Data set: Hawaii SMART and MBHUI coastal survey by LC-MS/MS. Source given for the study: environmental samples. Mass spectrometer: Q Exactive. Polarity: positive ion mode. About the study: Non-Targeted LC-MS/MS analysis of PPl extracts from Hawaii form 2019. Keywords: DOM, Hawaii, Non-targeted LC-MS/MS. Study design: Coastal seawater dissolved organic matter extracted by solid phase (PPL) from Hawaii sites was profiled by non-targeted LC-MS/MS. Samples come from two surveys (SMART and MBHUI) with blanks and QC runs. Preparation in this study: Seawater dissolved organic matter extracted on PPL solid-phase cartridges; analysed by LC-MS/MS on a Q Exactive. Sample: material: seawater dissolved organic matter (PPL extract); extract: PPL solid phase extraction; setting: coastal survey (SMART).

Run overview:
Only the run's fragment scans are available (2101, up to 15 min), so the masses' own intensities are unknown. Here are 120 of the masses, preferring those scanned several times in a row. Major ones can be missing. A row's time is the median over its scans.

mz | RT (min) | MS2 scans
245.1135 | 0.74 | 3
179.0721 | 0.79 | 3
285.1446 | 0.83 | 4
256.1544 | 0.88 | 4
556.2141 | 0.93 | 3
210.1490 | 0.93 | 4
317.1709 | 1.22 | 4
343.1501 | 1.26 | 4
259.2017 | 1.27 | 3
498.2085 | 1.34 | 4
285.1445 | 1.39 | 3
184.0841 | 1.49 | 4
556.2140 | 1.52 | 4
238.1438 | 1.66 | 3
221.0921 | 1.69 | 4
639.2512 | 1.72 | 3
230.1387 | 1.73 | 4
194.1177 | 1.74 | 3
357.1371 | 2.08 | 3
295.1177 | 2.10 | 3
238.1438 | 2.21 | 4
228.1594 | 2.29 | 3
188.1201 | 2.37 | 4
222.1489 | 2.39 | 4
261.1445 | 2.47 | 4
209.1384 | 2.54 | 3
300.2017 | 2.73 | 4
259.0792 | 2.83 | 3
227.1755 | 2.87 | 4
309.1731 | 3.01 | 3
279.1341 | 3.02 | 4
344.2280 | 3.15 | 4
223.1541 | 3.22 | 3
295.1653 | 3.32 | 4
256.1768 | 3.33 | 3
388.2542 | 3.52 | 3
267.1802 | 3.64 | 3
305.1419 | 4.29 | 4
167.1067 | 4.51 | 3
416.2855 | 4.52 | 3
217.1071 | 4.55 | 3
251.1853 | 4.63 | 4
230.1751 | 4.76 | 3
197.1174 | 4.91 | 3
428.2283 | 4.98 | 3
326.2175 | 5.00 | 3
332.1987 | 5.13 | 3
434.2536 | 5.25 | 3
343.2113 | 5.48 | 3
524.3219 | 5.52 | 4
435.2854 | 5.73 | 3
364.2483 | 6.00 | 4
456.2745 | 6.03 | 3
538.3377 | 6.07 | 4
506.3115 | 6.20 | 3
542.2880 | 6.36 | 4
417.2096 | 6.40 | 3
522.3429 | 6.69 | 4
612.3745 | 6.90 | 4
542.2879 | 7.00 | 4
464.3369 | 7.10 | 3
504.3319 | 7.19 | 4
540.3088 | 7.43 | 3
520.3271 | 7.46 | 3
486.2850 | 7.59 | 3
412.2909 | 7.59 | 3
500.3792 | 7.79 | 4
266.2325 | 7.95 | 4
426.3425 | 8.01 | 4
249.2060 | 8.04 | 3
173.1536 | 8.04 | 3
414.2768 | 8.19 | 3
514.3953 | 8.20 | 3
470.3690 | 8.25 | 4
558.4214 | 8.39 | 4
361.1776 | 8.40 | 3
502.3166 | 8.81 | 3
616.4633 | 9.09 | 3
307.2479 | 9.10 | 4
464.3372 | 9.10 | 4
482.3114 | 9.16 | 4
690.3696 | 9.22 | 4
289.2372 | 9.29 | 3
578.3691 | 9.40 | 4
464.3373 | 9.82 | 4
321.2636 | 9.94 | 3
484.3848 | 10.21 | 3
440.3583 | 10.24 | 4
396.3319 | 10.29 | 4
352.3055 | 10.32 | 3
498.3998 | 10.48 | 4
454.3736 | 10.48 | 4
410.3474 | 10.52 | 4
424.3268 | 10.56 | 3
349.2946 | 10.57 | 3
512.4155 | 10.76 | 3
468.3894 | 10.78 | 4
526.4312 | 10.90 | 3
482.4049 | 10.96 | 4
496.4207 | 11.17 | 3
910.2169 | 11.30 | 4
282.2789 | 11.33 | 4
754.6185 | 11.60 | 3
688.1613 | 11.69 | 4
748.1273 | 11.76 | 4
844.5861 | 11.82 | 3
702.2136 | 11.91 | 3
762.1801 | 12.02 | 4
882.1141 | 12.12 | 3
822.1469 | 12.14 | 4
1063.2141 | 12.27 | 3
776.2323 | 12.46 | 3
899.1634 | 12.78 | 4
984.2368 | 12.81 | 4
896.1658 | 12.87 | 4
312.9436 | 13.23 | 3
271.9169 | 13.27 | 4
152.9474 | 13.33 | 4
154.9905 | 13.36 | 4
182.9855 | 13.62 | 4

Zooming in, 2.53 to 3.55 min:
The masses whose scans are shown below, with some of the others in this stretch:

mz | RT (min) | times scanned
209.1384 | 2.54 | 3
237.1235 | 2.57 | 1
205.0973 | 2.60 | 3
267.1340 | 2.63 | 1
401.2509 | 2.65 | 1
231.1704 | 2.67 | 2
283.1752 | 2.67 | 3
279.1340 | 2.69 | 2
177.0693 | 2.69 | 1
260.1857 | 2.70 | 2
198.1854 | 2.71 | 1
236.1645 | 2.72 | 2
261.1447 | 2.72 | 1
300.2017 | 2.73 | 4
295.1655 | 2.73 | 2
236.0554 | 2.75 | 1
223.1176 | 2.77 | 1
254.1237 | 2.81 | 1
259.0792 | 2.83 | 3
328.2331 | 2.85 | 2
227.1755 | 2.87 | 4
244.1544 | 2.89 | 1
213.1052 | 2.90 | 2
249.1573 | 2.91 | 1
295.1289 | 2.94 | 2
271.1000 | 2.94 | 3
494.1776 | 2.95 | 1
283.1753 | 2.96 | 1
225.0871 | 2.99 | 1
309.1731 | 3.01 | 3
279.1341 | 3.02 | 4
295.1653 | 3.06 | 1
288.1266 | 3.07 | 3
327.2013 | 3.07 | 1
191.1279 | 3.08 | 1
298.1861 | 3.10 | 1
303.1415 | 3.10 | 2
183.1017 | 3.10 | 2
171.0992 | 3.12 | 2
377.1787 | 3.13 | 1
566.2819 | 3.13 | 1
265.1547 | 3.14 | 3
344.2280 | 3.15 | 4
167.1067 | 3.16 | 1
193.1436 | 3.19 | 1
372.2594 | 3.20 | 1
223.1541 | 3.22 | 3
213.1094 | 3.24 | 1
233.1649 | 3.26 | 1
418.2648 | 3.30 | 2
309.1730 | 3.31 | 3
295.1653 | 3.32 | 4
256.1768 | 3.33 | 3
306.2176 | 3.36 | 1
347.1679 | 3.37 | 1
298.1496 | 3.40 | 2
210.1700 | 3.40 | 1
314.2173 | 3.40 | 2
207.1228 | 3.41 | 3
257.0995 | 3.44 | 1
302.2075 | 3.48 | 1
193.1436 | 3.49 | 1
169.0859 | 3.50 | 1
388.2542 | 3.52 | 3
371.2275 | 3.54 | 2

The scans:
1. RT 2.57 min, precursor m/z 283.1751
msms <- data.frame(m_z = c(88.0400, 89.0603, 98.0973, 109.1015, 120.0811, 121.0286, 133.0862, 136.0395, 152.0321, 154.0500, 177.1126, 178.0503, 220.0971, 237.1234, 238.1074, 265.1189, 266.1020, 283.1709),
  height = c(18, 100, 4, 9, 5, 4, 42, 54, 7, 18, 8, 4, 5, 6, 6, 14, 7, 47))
[M+H]+ of C12H26O7; best candidate, uncertain: Hexaethylene glycol, OCCOCCOCCOCCOCCOCCO. (p = 0.61).
Possible structures for C12H26O7 [M+H]+ (probability):
- 0.61 Hexaethylene glycol, OCCOCCOCCOCCOCCOCCO
- 0.04 COC(COCCOCCOCCOCCO)OC
- 0.35 something else

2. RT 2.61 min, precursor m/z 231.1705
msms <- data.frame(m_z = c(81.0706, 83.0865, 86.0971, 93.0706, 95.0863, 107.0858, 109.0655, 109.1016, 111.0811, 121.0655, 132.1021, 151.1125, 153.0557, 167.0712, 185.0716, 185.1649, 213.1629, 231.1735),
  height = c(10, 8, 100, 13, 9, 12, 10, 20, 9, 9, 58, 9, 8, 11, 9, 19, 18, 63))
Likely formula C11H22N2O3 ([M+H]+, ion C11H23N2O3+). (p = 0.76). Likely class: Carboxylic acids and derivatives. A better scan would help confirm this.
Possible structures for C11H22N2O3 [M+H]+ (probability):
- 0.15 2-(5-aminopentanoylamino)-4-methylpentanoic acid, CC(C)CC(NC(=O)CCCCN)C(=O)O
- 0.85 something else

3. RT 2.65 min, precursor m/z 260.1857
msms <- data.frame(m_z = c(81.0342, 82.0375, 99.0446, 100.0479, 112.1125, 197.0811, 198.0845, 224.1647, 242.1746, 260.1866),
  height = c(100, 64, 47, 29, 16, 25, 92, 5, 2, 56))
Best ion formula, uncertain: C13H26NO4+.

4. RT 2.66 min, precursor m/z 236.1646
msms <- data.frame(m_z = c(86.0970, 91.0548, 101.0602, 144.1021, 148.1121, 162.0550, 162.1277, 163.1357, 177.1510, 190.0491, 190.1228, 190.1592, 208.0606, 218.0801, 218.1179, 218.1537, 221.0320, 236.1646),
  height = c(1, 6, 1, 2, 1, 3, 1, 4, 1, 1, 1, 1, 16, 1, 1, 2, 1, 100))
Likely formula C14H21NO2 ([M+H]+, ion C14H22NO2+).

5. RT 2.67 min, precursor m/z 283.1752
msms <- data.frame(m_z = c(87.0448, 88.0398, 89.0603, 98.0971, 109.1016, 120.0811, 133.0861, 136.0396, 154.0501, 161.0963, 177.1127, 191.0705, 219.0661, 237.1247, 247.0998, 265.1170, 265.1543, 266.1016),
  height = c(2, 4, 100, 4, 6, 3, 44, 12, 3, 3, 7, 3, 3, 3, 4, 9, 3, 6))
Likely Hexaethylene glycol, OCCOCCOCCOCCOCCOCCO (C12H26O7, [M+H]+). (p = 0.81). Likely class: Organooxygen compounds.
Possible structures for C12H26O7 [M+H]+ (probability):
- 0.81 Hexaethylene glycol, OCCOCCOCCOCCOCCOCCO
- 0.19 something else

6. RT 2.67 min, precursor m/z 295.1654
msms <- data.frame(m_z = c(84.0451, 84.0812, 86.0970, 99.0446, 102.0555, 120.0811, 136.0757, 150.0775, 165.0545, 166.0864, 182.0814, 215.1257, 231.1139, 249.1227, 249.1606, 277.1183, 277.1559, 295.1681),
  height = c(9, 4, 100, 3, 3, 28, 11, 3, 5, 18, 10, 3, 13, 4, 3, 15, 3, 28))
[M+H]+ of C15H22N2O4; a weak lead is H-Leu-Tyr-OH, CC(C)CC(N)C(=O)NC(Cc1ccc(O)cc1)C(=O)O or something close to it. (p = 0.54)

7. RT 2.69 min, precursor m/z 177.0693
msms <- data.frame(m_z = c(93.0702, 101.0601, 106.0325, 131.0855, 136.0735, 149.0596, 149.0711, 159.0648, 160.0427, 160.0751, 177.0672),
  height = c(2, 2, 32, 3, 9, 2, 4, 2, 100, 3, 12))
Likely formula C6H12N2O2S ([M+H]+, ion C6H13N2O2S+). (p = 0.75)

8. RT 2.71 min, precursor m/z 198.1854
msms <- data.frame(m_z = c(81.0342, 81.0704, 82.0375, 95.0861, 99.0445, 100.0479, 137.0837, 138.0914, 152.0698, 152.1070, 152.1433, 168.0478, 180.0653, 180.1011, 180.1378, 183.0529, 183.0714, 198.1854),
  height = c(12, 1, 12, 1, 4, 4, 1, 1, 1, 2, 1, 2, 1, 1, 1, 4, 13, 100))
Best ion formula, uncertain: C12H24NO+. The call may need more than this one scan.

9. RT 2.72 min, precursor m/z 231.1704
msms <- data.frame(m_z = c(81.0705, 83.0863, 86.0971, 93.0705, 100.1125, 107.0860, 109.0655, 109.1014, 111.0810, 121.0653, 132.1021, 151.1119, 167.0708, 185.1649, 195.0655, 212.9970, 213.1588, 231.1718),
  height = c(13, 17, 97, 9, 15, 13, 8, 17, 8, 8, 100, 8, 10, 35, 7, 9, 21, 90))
Likely formula C11H22N2O3 ([M+H]+, ion C11H23N2O3+). (p = 0.76). Likely class: Carboxylic acids and derivatives. A better scan would help confirm this.
Possible structures for C11H22N2O3 [M+H]+ (probability):
- 0.15 2-(5-aminopentanoylamino)-4-methylpentanoic acid, CC(C)CC(NC(=O)CCCCN)C(=O)O
- 0.85 something else

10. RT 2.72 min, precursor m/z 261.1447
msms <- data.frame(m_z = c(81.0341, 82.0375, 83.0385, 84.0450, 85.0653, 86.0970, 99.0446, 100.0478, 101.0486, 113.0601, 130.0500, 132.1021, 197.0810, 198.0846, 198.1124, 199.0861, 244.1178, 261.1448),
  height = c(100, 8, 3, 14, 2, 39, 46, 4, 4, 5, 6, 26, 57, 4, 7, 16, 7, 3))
[M+H]+ of C11H20N2O5; probably gamma-Glutamylleucine, CC(C)CC(NC(=O)CCC(N)C(=O)O)C(=O)O or a near isomer. (p = 0.77). Likely class: Carboxylic acids and derivatives.
Possible structures for C11H20N2O5 [M+H]+ (probability):
- 0.29 gamma-Glutamylleucine, CC(C)CC(NC(=O)CCC(N)C(=O)O)C(=O)O
- 0.06 CC(C)CC(NC(CCC(N)=O)C(=O)O)C(=O)O
- 0.05 gamma-Glu-Ile, CCC(C)C(NC(=O)CCC(N)C(=O)O)C(=O)O
- 0.60 something else

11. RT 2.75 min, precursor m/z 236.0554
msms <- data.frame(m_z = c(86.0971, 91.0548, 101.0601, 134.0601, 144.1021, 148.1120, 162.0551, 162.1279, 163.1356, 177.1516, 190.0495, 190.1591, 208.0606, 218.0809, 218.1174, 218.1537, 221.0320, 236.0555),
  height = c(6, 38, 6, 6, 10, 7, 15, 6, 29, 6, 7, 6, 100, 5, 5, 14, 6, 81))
Likely formula C11H9NO5 ([M+H]+, ion C11H10NO5+). (p = 0.75)

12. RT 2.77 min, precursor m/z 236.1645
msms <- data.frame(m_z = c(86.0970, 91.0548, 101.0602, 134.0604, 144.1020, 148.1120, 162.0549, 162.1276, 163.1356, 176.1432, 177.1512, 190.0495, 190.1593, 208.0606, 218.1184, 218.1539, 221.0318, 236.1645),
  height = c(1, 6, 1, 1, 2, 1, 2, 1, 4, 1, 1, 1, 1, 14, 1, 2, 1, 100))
Likely formula C14H21NO2 ([M+H]+, ion C14H22NO2+).

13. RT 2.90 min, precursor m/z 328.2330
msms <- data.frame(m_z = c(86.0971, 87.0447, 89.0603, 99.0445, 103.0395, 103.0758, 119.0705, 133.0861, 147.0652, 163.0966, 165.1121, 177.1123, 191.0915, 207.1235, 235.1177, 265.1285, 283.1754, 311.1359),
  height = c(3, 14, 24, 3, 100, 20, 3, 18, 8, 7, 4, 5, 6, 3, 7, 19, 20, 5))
Likely formula C14H30O7 ([M+NH4]+, ion C14H34NO7+). (p = 0.89)

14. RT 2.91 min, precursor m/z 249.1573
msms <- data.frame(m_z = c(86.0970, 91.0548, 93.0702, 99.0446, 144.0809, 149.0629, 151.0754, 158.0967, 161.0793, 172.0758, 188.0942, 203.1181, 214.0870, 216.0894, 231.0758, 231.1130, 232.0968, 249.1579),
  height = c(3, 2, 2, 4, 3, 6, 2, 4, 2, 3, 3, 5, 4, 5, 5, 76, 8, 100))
Ion formula C12H22N2NaO2+; adduct and structure open. This ion alone may not settle the call.

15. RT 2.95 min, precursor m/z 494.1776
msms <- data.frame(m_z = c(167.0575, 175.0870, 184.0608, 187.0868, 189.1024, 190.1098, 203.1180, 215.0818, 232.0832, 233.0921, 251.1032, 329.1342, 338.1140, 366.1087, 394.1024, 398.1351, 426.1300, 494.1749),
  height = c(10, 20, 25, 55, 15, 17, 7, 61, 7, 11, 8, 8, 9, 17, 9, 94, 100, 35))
Reads as calcium adduct ion (CaC18H34N2O11+). (p = 0.54)

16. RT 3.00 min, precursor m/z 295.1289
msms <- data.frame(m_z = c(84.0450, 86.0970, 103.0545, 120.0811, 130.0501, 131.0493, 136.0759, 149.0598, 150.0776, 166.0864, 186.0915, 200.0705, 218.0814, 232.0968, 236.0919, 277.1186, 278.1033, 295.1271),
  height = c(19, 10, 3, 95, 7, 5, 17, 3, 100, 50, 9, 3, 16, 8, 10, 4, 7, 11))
Likely Glutamylphenylalanine, NC(CCC(=O)NC(Cc1ccccc1)C(=O)O)C(=O)O (C14H18N2O5, [M+H]+). (p = 0.77).
Possible structures for C14H18N2O5 [M+H]+ (probability):
- 0.77 Glutamylphenylalanine, NC(CCC(=O)NC(Cc1ccccc1)C(=O)O)C(=O)O
- 0.23 something else

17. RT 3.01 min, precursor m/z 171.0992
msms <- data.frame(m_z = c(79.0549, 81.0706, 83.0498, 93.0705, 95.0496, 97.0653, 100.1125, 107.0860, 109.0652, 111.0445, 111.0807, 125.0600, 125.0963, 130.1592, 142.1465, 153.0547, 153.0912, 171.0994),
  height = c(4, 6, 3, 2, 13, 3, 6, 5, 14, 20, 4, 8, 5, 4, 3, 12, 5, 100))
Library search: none. Formula: undetermined. Low-mass fragments fit 125.0600 C7H9O2+, 111.0445 C6H7O2+, 97.0653 C6H9O+, 95.0496 C6H7O+.

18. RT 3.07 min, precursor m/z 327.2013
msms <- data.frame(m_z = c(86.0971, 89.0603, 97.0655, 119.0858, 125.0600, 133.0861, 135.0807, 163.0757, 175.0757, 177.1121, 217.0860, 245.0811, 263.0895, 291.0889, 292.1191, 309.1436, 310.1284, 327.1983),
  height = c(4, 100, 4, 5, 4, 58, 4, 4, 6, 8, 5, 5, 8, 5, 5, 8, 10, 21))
[M+H]+ of C14H30O8; a weak lead is heptaethylene glycol, OCCOCCOCCOCCOCCOCCOCCO or something close to it. (p = 0.68).
Possible structures for C14H30O8 [M+H]+ (probability):
- 0.13 heptaethylene glycol, OCCOCCOCCOCCOCCOCCOCCO
- 0.87 something else

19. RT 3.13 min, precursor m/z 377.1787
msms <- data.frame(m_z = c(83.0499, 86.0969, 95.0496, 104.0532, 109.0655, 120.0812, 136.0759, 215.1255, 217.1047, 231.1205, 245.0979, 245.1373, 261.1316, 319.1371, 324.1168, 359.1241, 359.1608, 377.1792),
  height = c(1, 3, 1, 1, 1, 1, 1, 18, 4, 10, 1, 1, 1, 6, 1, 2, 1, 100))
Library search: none. Formula: undetermined. Precursor loses C6H10O4 to 231.1205, C6H10O5 to 215.1255. Low-mass fragments fit 136.0759 C8H10NO+, 120.0812 C8H10N+, 95.0496 C6H7O+, 86.0969 C5H12N+, 83.0499 C5H7O+.

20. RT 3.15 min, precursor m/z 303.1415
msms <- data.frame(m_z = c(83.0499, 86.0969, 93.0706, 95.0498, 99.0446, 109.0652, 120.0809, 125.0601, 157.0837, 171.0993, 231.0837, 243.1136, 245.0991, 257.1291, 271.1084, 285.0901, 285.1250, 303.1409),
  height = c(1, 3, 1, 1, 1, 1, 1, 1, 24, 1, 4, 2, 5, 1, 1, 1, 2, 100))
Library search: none. Formula: undetermined. Precursor loses C6H10O4 to 157.0837. Low-mass fragments fit 86.0969 C5H12N+.

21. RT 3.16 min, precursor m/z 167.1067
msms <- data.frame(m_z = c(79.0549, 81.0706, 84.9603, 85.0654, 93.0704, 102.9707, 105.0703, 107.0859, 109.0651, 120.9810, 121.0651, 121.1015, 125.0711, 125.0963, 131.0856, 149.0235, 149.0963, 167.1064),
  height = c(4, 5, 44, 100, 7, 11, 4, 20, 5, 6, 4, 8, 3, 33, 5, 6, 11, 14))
Likely formula C10H14O2 ([M+H]+, ion C10H15O2+). (p = 0.88)

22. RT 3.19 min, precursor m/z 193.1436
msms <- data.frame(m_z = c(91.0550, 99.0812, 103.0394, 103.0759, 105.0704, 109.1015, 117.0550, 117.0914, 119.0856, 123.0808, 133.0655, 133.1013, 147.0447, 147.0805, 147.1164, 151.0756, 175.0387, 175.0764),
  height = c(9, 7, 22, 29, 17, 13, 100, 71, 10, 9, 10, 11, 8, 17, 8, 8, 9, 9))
Likely formula C9H20O4 ([M+H]+, ion C9H21O4+). (p = 0.94)

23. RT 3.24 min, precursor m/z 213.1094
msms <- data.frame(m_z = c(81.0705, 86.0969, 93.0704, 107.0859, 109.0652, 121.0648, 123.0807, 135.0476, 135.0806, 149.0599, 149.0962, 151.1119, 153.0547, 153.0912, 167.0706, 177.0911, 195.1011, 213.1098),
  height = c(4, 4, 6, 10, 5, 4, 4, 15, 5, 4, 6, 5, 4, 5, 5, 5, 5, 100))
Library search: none. Formula: undetermined. Low-mass fragments fit 153.0547 C8H9O3+.

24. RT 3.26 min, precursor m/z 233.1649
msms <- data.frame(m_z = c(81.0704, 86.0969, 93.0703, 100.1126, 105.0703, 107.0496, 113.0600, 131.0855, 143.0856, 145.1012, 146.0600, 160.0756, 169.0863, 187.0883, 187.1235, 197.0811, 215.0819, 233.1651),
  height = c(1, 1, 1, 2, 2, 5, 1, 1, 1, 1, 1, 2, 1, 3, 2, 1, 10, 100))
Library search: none. Formula: undetermined. Precursor loses C2H6O to 187.1235. Low-mass fragments fit 160.0756 C10H10NO+, 107.0496 C7H7O+, 105.0703 C8H9+, 100.1126 C6H14N+, 86.0969 C5H12N+.

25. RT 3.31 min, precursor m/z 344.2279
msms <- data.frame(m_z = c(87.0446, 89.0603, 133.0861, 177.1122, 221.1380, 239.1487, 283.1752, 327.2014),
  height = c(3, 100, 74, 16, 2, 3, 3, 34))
This mass peaks at the same time as that of scan 18, and the two masses fit one molecule, C14H30O8, as [M+H]+ there and [M+NH4]+ here. [M+NH4]+ of C14H30O8: heptaethylene glycol, OCCOCCOCCOCCOCCOCCOCCO. (p = 0.96). Likely class: Organooxygen compounds.
Possible structures for C14H30O8 [M+NH4]+ (probability):
- 0.96 heptaethylene glycol, OCCOCCOCCOCCOCCOCCOCCO
- 0.04 something else

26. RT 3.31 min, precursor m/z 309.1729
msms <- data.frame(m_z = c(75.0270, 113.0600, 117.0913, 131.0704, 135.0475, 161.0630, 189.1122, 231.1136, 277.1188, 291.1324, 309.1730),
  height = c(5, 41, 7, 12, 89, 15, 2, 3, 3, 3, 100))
Best ion formula, uncertain: C14H29O5S+. (p = 0.59)

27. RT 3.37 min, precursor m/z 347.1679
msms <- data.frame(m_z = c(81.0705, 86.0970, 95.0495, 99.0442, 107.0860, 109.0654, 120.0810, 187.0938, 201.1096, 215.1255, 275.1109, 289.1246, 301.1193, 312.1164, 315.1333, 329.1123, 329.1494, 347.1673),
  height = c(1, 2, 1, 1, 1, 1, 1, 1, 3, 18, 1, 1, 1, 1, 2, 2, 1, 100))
Best ion formula, uncertain: C14H28NaO8+. This ion alone may not settle the call. (p = 0.73)

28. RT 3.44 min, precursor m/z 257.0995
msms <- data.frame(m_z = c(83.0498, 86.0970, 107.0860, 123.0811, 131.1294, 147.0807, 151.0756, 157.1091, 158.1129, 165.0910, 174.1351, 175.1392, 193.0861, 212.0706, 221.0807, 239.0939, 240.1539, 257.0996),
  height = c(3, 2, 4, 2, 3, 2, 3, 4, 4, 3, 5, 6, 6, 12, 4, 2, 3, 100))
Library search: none. Formula: undetermined. Low-mass fragments fit 157.1091 C6H13N4O+, 131.1294 C5H15N4+, 107.0860 C8H11+, 86.0970 C5H12N+, 83.0498 C5H7O+.

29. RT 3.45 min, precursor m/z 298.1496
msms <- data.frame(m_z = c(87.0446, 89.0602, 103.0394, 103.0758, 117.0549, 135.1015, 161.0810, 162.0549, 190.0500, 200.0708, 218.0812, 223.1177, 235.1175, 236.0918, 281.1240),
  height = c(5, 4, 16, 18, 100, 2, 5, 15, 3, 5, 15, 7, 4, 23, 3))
[M+NH4]+ of C11H20O8; best candidate, uncertain: COC(=O)COCCOCCOCCOCC(=O)O. (p = 0.54).
Possible structures for C11H20O8 [M+NH4]+ (probability):
- 0.54 COC(=O)COCCOCCOCCOCC(=O)O
- 0.46 something else

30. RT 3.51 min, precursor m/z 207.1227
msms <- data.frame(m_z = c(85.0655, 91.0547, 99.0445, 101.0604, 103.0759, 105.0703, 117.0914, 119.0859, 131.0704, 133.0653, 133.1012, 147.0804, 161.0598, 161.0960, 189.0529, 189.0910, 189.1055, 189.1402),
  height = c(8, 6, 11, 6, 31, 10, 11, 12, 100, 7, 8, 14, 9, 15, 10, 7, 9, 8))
Best ion formula, uncertain: C9H19O5+. (p = 0.79).
Possible structures for C9H18O5 [M+H]+ (probability):
- 0.13 2-(2-hydroxypropoxy)propyl 2-hydroxypropanoate, CC(O)COC(C)COC(=O)C(C)O
- 0.05 CC(O)COCC(C)OC(=O)C(C)O (in silico)
- 0.82 something else

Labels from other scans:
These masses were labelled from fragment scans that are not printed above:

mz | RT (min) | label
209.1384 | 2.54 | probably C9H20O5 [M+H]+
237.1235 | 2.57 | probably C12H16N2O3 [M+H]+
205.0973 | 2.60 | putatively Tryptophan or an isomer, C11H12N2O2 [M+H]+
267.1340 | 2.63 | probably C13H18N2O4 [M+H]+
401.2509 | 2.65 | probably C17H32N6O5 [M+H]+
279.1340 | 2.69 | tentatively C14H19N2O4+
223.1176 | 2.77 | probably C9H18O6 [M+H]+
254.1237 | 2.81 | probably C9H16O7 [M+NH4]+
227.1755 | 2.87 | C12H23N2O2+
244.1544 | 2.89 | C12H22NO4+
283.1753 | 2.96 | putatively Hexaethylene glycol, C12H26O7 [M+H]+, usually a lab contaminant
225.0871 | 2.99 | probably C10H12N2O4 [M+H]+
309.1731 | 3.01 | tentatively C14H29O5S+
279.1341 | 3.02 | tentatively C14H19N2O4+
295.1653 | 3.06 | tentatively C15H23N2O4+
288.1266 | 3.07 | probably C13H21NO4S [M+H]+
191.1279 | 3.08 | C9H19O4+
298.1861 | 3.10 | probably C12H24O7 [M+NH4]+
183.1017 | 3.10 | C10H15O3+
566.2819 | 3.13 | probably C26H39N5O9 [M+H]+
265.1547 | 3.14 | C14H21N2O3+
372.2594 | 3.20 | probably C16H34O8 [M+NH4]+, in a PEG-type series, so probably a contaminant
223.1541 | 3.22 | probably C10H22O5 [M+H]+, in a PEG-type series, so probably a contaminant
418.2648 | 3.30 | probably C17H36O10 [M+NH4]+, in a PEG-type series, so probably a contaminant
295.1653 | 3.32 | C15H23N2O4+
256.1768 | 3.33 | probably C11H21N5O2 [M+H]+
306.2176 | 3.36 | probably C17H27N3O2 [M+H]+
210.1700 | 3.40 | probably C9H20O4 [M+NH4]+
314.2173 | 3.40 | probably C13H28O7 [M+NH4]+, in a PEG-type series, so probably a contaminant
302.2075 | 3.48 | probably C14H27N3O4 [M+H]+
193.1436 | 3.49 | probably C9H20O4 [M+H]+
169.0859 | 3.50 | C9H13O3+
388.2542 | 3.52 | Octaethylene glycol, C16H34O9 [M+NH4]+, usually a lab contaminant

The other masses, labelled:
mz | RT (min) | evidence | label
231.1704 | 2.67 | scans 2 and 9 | probably C11H22N2O3 [M+H]+
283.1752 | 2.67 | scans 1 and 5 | likely Hexaethylene glycol, C12H26O7 [M+H]+, usually a lab contaminant
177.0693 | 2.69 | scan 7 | probably C6H12N2O2S [M+H]+
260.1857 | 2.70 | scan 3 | tentatively C13H26NO4+
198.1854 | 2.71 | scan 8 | tentatively C12H24NO+
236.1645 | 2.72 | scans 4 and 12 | probably C14H21NO2 [M+H]+
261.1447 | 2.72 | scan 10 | likely gamma-Glutamylleucine or an isomer, C11H20N2O5 [M+H]+
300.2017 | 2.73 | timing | probably [M+NH4]+ of the molecule that gives 283.1752 (likely Hexaethylene glycol), usually a lab contaminant
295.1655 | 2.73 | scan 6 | tentatively H-Leu-Tyr-OH or an isomer, C15H22N2O4 [M+H]+
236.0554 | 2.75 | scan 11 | probably C11H9NO5 [M+H]+
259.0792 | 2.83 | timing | probably [M+Na]+ of the molecule that gives 254.1237 (C9H16O7)
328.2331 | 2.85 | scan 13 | probably C14H30O7 [M+NH4]+, in a PEG-type series, so probably a contaminant
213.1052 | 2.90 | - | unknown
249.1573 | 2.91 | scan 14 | probably C12H22N2NaO2+
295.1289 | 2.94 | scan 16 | likely Glutamylphenylalanine, C14H18N2O5 [M+H]+
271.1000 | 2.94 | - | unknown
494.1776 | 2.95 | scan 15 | probably a calcium adduct ion
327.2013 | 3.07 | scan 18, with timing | probably [M+H]+ of the molecule that gives 344.2280 (heptaethylene glycol), usually a lab contaminant
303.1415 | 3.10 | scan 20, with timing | probably [M+Na]+ of the molecule that gives 298.1861 (C12H24O7)
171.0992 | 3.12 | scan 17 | unknown
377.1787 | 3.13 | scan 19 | unknown
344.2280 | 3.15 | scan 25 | heptaethylene glycol, C14H30O8 [M+NH4]+, usually a lab contaminant
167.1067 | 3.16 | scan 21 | probably C10H14O2 [M+H]+
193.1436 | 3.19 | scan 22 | probably C9H20O4 [M+H]+
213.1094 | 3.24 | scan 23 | unknown
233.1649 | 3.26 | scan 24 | unknown
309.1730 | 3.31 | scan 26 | tentatively C14H29O5S+
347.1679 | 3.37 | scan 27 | tentatively C14H28NaO8+
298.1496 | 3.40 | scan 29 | tentatively COC(=O)COCCOCCOCCOCC(=O)O, C11H20O8 [M+NH4]+, usually a lab contaminant
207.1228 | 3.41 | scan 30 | tentatively C9H19O5+
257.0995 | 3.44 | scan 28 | unknown
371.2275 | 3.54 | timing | probably [M+H]+ of the molecule that gives 388.2542 (Octaethylene glycol), usually a lab contaminant

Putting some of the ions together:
- At 2.67 min, 2 masses probably come from one molecule, likely Hexaethylene glycol (C12H26O7), usually a lab contaminant: 283.1752 [M+H]+ and 300.2017 [M+NH4]+.
- At 2.81 min, 2 masses probably come from one molecule, C9H16O7: 254.1237 [M+NH4]+ and 259.0792 [M+Na]+.
- At 3.10 min, 2 masses probably come from one molecule, C12H24O7: 298.1861 [M+NH4]+ and 303.1415 [M+Na]+.
- At 3.15 min, 2 masses probably come from one molecule, heptaethylene glycol (C14H30O8), usually a lab contaminant: 344.2280 [M+NH4]+ and 327.2013 [M+H]+.
- At 3.52 min, 2 masses probably come from one molecule, Octaethylene glycol (C16H34O9), usually a lab contaminant: 388.2542 [M+NH4]+ and 371.2275 [M+H]+.